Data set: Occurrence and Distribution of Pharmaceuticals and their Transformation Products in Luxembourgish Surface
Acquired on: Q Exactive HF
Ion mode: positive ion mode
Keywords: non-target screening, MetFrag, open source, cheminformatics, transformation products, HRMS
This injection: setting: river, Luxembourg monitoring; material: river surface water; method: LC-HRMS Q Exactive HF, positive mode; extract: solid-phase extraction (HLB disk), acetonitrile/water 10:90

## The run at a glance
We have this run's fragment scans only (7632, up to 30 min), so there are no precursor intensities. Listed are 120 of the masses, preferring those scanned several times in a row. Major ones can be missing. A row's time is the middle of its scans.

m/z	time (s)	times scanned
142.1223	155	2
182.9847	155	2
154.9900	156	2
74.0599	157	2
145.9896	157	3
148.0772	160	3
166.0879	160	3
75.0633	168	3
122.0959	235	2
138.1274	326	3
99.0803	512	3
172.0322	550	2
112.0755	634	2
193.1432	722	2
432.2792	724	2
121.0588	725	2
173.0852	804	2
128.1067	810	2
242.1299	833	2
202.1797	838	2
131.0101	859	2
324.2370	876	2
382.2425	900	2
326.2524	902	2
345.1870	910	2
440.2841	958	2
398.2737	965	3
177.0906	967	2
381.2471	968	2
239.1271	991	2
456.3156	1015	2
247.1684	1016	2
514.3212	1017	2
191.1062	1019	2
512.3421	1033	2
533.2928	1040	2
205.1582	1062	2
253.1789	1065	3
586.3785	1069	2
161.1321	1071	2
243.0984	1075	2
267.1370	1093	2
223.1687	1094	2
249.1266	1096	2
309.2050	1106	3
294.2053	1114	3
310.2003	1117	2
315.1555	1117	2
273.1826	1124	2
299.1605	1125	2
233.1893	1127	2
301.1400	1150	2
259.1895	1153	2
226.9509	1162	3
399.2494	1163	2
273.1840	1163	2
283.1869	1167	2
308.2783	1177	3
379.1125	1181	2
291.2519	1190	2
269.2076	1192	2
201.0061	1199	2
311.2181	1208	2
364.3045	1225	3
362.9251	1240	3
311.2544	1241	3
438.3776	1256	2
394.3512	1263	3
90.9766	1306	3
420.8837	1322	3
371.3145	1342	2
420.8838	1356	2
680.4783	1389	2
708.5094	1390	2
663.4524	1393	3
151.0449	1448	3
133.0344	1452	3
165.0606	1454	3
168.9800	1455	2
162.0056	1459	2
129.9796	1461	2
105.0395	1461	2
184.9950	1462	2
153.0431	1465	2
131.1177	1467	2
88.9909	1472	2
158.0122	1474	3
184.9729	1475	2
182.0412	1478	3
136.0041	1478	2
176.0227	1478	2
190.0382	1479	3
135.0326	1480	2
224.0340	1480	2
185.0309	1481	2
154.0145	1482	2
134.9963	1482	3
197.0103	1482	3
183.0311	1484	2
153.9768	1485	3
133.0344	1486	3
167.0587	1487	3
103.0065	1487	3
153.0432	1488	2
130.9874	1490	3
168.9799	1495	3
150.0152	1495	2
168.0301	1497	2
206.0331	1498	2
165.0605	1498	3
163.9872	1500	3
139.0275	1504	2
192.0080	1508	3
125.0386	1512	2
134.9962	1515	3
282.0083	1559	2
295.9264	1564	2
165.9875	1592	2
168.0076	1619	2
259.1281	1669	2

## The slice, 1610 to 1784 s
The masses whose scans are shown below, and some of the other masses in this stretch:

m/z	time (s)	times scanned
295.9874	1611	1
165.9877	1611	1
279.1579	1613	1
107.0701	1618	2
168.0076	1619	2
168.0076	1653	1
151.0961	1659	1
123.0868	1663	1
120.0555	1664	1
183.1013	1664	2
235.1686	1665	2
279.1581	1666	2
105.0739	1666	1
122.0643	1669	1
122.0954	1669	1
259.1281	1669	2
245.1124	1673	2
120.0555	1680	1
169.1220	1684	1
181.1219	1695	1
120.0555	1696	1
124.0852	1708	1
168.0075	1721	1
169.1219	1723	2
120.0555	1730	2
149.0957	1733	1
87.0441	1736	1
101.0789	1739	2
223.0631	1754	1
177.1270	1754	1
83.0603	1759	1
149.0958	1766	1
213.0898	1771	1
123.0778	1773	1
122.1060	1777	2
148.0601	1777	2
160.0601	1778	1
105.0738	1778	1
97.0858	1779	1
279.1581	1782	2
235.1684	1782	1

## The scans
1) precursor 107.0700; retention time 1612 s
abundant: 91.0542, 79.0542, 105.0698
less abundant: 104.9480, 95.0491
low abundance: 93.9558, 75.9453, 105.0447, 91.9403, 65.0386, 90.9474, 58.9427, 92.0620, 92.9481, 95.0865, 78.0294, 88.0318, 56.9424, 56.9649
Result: Tentative composition C4H11O3+. The call may need more than this one scan.

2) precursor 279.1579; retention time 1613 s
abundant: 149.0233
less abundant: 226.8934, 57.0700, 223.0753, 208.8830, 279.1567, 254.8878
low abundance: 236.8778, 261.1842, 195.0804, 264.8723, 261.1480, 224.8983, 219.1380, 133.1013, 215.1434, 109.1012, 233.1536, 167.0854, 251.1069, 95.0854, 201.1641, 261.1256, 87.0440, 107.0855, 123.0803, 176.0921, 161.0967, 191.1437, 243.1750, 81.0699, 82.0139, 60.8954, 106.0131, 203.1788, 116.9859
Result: Ion C16H23O4+, likely [M+H]+ of C16H22O4; structure open. Class: Benzene and substituted derivatives.
Annotated peaks:
279.1567 precursor
261.1480 C16H21O3+ (H2O lost)
233.1536 C15H21O2+ (CH2O2 lost)
219.1380 C14H19O2+ (C2H4O2 lost)
215.1434 C15H19O+ (CH2O2 + H2O lost)
201.1641 C15H21+ (CH2O4 lost)
195.0804 C14H11O+
167.0854 C13H11+
149.0233 C8H5O3+
133.1013 C10H13+
109.1012 C8H13+
95.0854 C7H11+
57.0700 C4H9+

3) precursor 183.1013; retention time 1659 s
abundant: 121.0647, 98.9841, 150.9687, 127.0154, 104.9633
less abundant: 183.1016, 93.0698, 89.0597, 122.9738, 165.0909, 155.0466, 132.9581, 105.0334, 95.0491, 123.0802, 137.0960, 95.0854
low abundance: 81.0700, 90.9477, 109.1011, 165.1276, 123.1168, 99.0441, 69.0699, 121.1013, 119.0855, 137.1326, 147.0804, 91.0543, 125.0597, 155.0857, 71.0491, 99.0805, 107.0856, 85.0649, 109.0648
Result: Ion C10H15O3+, likely [M+H]+ of C10H14O3; structure open.

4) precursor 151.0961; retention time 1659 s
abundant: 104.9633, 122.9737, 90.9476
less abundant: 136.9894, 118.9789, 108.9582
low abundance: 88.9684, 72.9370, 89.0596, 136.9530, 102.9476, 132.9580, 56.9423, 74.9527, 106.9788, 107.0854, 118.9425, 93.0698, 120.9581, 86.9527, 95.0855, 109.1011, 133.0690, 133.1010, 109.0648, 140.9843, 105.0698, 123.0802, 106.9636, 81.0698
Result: Ion C6H15O4+, likely [M+H]+ of C6H14O4; structure open. Much of the strong signal is not assigned to this ion.

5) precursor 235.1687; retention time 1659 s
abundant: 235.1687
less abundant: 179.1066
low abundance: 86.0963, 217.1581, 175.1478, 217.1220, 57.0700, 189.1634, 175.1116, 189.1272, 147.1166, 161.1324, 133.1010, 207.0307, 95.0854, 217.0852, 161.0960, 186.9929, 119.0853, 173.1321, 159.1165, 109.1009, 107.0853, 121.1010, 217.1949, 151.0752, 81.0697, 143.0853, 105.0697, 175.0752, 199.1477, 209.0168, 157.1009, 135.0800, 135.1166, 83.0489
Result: Neutral losses: H2O to 217.1581, CH2O2 to 189.1634, C4H8 to 179.1066, C2H4O2 to 175.1478. Small ions: 173.1321 C13H17+, 161.1324 C12H17+, 159.1165 C12H15+, 147.1166 C11H15+, 135.1166 C10H15+, 133.1010 C10H13+, 121.1010 C9H13+, 119.0853 C9H11+, 109.1009 C8H13+, 107.0853 C8H11+, 105.0697 C8H9+, 95.0854 C7H11+, 86.0963 C5H12N+, 81.0697 C6H9+, 57.0700 C4H9+. Often a marker: 86.0963 (leucine or isoleucine immonium); isomers are possible.

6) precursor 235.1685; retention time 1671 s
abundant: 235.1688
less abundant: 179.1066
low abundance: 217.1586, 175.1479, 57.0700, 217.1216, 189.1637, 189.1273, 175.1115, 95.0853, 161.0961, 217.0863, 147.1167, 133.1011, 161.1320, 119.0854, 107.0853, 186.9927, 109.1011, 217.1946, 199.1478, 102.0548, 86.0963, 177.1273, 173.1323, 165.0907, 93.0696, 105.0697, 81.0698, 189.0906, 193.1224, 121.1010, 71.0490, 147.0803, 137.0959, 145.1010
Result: Precursor ion composition C15H23O2+; no structure assigned.
Annotated peaks:
235.1688 precursor
217.1586 C15H21O+ (H2O lost)
199.1478 C15H19+ (2 H2O lost)
193.1224 C12H17O2+ (C3H6 lost)
189.1637 C14H21+ (CH2O2 lost)
189.1273 C13H17O+ (C2H6O lost)
179.1066 C11H15O2+ (C4H8 lost)
177.1273 C12H17O+ (C3H6O lost)
175.1479 C13H19+ (C2H4O2 lost)
175.1115 C12H15O+ (C3H8O lost)
173.1323 C13H17+ (C2H6O2 lost)
165.0907 C10H13O2+ (C5H10 lost)
161.1320 C12H17+ (C3H6O2 lost)
161.0961 C11H13O+ (C4H10O lost)
147.1167 C11H15+ (C4H8O2 lost)
147.0803 C10H11O+ (C5H12O lost)
145.1010 C11H13+ (C4H10O2 lost)
137.0959 C9H13O+ (C6H10O lost)
133.1011 C10H13+
121.1010 C9H13+
119.0854 C9H11+
109.1011 C8H13+
107.0853 C8H11+
105.0697 C8H9+
95.0853 C7H11+
93.0696 C7H9+
81.0698 C6H9+
71.0490 C4H7O+
57.0700 C4H9+

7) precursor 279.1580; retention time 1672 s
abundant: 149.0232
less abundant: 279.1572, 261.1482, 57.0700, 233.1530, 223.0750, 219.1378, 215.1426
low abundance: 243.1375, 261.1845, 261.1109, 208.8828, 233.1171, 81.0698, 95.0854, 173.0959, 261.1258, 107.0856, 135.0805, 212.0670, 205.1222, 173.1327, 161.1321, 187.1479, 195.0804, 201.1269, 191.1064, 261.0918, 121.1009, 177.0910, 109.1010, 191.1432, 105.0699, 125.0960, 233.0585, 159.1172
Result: The ion is C16H23O4+. Class: Benzene and substituted derivatives.
Annotated peaks:
279.1572 precursor
261.1482 C16H21O3+ (H2O lost)
243.1375 C16H19O2+ (2 H2O lost)
233.1530 C15H21O2+ (CH2O2 lost)
233.1171 C14H17O3+ (C2H6O lost)
219.1378 C14H19O2+ (C2H4O2 lost)
215.1426 C15H19O+ (CH2O2 + H2O lost)
205.1222 C13H17O2+ (C3H6O2 lost)
201.1269 C14H17O+ (C2H6O3 lost)
195.0804 C14H11O+
191.1432 C13H19O+ (C3H4O3 lost)
191.1064 C12H15O2+ (C4H8O2 lost)
187.1479 C14H19+ (C2H4O4 lost)
177.0910 C11H13O2+
173.1327 C13H17+
173.0959 C12H13O+
161.1321 C12H17+
159.1172 C12H15+
149.0232 C8H5O3+
135.0805 C9H11O+
125.0960 C8H13O+
121.1009 C9H13+
109.1010 C8H13+
107.0856 C8H11+
105.0699 C8H9+
95.0854 C7H11+
81.0698 C6H9+
57.0700 C4H9+

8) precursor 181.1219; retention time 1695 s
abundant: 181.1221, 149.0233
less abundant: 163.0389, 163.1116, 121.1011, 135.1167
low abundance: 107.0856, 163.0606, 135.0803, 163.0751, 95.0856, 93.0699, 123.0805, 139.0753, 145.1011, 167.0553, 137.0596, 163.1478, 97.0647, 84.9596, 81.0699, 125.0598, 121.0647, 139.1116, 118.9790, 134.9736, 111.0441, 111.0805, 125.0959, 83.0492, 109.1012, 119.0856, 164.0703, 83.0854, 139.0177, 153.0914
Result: The ion is C11H17O2+.

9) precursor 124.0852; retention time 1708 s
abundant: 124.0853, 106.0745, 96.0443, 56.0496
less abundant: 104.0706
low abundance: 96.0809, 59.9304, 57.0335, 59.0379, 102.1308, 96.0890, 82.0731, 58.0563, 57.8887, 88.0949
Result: Neutral losses: H2O to 106.0745. Small ions: 96.0809 C6H10N+, 56.0496 C3H6N+.

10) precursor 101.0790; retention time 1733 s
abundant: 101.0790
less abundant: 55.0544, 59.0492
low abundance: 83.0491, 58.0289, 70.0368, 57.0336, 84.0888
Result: No annotation.

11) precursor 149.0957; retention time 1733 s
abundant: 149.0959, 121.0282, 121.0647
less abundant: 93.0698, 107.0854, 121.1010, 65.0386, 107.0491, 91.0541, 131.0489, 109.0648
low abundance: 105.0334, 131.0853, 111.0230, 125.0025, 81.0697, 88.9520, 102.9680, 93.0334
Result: The ion is C10H13O+.
Annotated peaks:
149.0959 precursor
131.0853 C10H11+ (H2O lost)
121.1010 C9H13+ (CO lost)
121.0647 C8H9O+ (C2H4 lost)
109.0648 C7H9O+ (C3H4 lost)
107.0854 C8H11+ (C2H2O lost)
107.0491 C7H7O+ (C3H6 lost)
105.0334 C7H5O+ (C3H8 lost)
93.0698 C7H9+ (C3H4O lost)
93.0334 C6H5O+ (C4H8 lost)
91.0541 C7H7+ (C3H6O lost)
81.0697 C6H9+ (C4H4O lost)
65.0386 C5H5+ (C5H8O lost)

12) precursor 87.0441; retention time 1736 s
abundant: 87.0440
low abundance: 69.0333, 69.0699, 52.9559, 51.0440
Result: Ion C4H7O2+, likely [M+H]+ of C4H6O2; structure open.

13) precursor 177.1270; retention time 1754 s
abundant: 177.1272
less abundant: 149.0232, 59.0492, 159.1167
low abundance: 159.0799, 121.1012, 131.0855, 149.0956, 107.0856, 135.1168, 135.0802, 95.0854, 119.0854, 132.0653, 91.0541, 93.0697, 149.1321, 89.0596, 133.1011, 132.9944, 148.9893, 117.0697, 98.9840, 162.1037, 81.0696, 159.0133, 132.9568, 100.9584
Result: The ion is C12H17O+.
Annotated peaks:
177.1272 precursor
159.1167 C12H15+ (H2O lost)
149.1321 C11H17+ (CO lost)
149.0956 C10H13O+ (C2H4 lost)
135.1168 C10H15+ (C2H2O lost)
135.0802 C9H11O+ (C3H6 lost)
133.1011 C10H13+ (C2H4O lost)
131.0855 C10H11+ (C2H6O lost)
121.1012 C9H13+ (C3H4O lost)
119.0854 C9H11+ (C3H6O lost)
117.0697 C9H9+ (C3H8O lost)
107.0856 C8H11+ (C4H6O lost)
95.0854 C7H11+ (C5H6O lost)
93.0697 C7H9+ (C5H8O lost)
91.0541 C7H7+ (C5H10O lost)
81.0696 C6H9+ (C6H8O lost)
59.0492 C3H7O+

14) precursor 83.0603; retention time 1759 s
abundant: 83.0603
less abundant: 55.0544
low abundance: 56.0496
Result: Ion C4H7N2+, likely [M+H]+ of C4H6N2; structure open.

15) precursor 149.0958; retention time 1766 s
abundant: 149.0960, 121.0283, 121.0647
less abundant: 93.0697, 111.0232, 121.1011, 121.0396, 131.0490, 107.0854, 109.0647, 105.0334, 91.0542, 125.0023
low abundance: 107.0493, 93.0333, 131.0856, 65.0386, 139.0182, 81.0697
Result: The ion is C10H13O+.
Annotated peaks:
149.0960 precursor
131.0856 C10H11+ (H2O lost)
121.1011 C9H13+ (CO lost)
121.0647 C8H9O+ (C2H4 lost)
109.0647 C7H9O+ (C3H4 lost)
107.0854 C8H11+ (C2H2O lost)
107.0493 C7H7O+ (C3H6 lost)
105.0334 C7H5O+ (C3H8 lost)
93.0697 C7H9+ (C3H4O lost)
93.0333 C6H5O+ (C4H8 lost)
91.0542 C7H7+ (C3H6O lost)
81.0697 C6H9+ (C4H4O lost)
65.0386 C5H5+ (C5H8O lost)

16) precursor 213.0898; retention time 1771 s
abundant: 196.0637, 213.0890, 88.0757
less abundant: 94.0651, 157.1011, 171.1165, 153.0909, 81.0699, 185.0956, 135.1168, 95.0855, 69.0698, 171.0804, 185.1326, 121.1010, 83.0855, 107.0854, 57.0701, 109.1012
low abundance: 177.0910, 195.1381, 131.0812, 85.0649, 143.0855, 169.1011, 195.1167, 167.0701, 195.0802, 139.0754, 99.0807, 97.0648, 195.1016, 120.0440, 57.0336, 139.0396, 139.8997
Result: Neutral losses: NH3 to 196.0637, CO to 185.0956, C2H2O to 171.0804. Small ions: 169.1011 C13H13+, 157.1011 C12H13+, 143.0855 C11H11+, 135.1168 C10H15+, 121.1010 C9H13+, 109.1012 C8H13+, 107.0854 C8H11+, 99.0807 C6H11O+, 95.0855 C7H11+, 94.0651 C6H8N+, 88.0757 C4H10NO+, 83.0855 C6H11+, 81.0699 C6H9+, 69.0698 C5H9+, 57.0701 C4H9+, 57.0336 C3H5O+.

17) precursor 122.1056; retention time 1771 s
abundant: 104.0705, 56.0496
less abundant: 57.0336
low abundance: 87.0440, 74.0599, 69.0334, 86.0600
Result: Unknown.

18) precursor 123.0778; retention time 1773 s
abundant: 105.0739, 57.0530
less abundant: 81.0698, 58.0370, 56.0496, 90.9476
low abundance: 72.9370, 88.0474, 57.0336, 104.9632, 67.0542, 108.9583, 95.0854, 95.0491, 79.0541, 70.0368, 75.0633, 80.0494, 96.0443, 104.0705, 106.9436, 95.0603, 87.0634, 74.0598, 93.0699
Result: Small ions: 81.0698 C6H9+, 57.0336 C3H5O+, 56.0496 C3H6N+.

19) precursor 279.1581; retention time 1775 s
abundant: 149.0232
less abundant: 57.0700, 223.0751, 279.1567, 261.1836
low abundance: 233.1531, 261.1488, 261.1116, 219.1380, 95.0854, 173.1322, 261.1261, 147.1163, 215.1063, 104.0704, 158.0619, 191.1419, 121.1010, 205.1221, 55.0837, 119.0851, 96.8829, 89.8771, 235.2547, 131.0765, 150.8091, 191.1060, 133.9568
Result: Ion C16H23O4+, likely [M+H]+ of C16H22O4; structure open.
Candidates for C16H22O4 [M+H]+, with the chance of each:
Dibutyl phthalate, CCCCOC(=O)c1ccccc1C(=O)OCCCC 26%
Diisobutyl phthalate, CC(C)COC(=O)c1ccccc1C(=O)OCC(C)C 6%
something else 68%
Annotated peaks:
279.1567 precursor
261.1488 C16H21O3+ (H2O lost)
233.1531 C15H21O2+ (CH2O2 lost)
219.1380 C14H19O2+ (C2H4O2 lost)
215.1063 C14H15O2+
205.1221 C13H17O2+ (C3H6O2 lost)
191.1419 C13H19O+ (C3H4O3 lost)
191.1060 C12H15O2+ (C4H8O2 lost)
173.1322 C13H17+
149.0232 C8H5O3+
147.1163 C11H15+
121.1010 C9H13+
119.0851 C9H11+
95.0854 C7H11+
57.0700 C4H9+

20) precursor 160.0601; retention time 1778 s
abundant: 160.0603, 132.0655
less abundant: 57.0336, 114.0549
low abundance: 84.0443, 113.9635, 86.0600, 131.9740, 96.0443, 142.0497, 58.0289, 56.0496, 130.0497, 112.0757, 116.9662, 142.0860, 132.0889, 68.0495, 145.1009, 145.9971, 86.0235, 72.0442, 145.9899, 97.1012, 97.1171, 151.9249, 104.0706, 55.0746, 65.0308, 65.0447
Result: The ion is C6H10NO4+.
Annotated peaks:
160.0603 precursor
142.0497 C6H8NO3+ (H2O lost)
132.0655 C5H10NO3+ (CO lost)
130.0497 C5H8NO3+ (CH2O lost)
114.0549 C5H8NO2+ (CH2O2 lost)
104.0706 C4H10NO2+ (C2O2 lost)
96.0443 C5H6NO+ (CH2O2 + H2O lost)
86.0600 C4H8NO+ (C2H2O3 lost)
86.0235 C3H4NO2+ (C3H6O2 lost)
84.0443 C4H6NO+ (C2H4O3 lost)
72.0442 C3H6NO+ (C3H4O3 lost)
68.0495 C4H6N+ (C2H4O4 lost)
58.0289 C2H4NO+
57.0336 C3H5O+
56.0496 C3H6N+

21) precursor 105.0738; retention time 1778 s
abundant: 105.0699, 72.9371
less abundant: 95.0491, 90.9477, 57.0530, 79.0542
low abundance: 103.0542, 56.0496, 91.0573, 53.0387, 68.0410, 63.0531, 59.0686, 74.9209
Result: The ion is C4H10NO2+. The selected precursor is its M+1 isotope peak.

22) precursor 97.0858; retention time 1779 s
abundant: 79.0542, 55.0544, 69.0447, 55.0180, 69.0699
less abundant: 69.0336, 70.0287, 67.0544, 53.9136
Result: Not annotated.

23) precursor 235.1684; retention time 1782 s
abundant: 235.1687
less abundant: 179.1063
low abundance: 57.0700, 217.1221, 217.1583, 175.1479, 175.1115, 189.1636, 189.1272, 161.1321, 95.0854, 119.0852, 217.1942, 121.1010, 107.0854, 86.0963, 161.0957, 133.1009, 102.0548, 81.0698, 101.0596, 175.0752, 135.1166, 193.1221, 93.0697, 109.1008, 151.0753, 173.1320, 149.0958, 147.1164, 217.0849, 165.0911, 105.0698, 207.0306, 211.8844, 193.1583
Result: Neutral losses: H2O to 217.1583, CH2O2 to 189.1636, C4H8 to 179.1063, C2H4O2 to 175.1479. Small ions: 173.1320 C13H17+, 161.1321 C12H17+, 147.1164 C11H15+, 135.1166 C10H15+, 133.1009 C10H13+, 121.1010 C9H13+, 119.0852 C9H11+, 109.1008 C8H13+, 107.0854 C8H11+, 105.0698 C8H9+, 95.0854 C7H11+, 93.0697 C7H9+, 86.0963 C5H12N+, 81.0698 C6H9+, 57.0700 C4H9+. Often a marker: 86.0963 (leucine or isoleucine immonium); isomers are possible.

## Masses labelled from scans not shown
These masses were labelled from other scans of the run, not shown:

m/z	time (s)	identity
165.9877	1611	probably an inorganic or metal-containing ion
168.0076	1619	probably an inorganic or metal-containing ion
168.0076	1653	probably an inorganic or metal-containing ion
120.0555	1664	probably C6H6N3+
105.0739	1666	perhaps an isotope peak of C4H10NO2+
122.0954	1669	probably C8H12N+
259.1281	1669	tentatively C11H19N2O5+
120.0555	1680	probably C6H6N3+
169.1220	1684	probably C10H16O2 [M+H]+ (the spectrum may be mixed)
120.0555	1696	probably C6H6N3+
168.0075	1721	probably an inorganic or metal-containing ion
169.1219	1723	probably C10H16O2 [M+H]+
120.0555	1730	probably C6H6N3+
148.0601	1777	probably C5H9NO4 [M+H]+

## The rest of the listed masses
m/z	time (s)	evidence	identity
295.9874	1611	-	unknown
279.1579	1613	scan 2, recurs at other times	probably C16H22O4 [M+H]+ (perhaps background, or a peak's tail)
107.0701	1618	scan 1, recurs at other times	tentatively C4H11O3+ (perhaps background, or a peak's tail)
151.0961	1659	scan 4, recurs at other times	probably C6H14O4 [M+H]+ (the spectrum may be mixed) (perhaps background, or a peak's tail)
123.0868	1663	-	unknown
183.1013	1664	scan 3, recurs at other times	probably C10H14O3 [M+H]+ (perhaps background, or a peak's tail)
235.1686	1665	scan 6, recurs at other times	C15H23O2+ (perhaps background, or a peak's tail)
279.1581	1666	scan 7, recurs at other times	C16H23O4+ (perhaps background, or a peak's tail)
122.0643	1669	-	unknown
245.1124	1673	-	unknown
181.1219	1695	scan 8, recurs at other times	probably C11H17O2+ (perhaps background, or a peak's tail)
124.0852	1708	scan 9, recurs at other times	unknown (perhaps background, or a peak's tail)
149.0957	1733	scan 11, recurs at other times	C10H13O+ (perhaps background, or a peak's tail)
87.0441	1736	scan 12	probably C4H6O2 [M+H]+
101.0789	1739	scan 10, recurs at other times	unknown (perhaps background, or a peak's tail)
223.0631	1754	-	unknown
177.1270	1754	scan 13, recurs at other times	C12H17O+ (perhaps background, or a peak's tail)
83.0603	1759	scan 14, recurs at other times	probably C4H6N2 [M+H]+ (perhaps background, or a peak's tail)
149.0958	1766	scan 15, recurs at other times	C10H13O+ (perhaps background, or a peak's tail)
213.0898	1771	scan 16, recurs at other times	unknown (perhaps background, or a peak's tail)
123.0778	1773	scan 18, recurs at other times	unknown (perhaps background, or a peak's tail)
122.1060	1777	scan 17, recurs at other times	unknown (perhaps background, or a peak's tail)
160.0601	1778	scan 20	C6H10NO4+
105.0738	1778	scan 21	perhaps an isotope peak of C4H10NO2+
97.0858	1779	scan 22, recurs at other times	unknown (perhaps background, or a peak's tail)
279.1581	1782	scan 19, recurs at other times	probably C16H22O4 [M+H]+ (perhaps background, or a peak's tail)
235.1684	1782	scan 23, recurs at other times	unknown (perhaps background, or a peak's tail)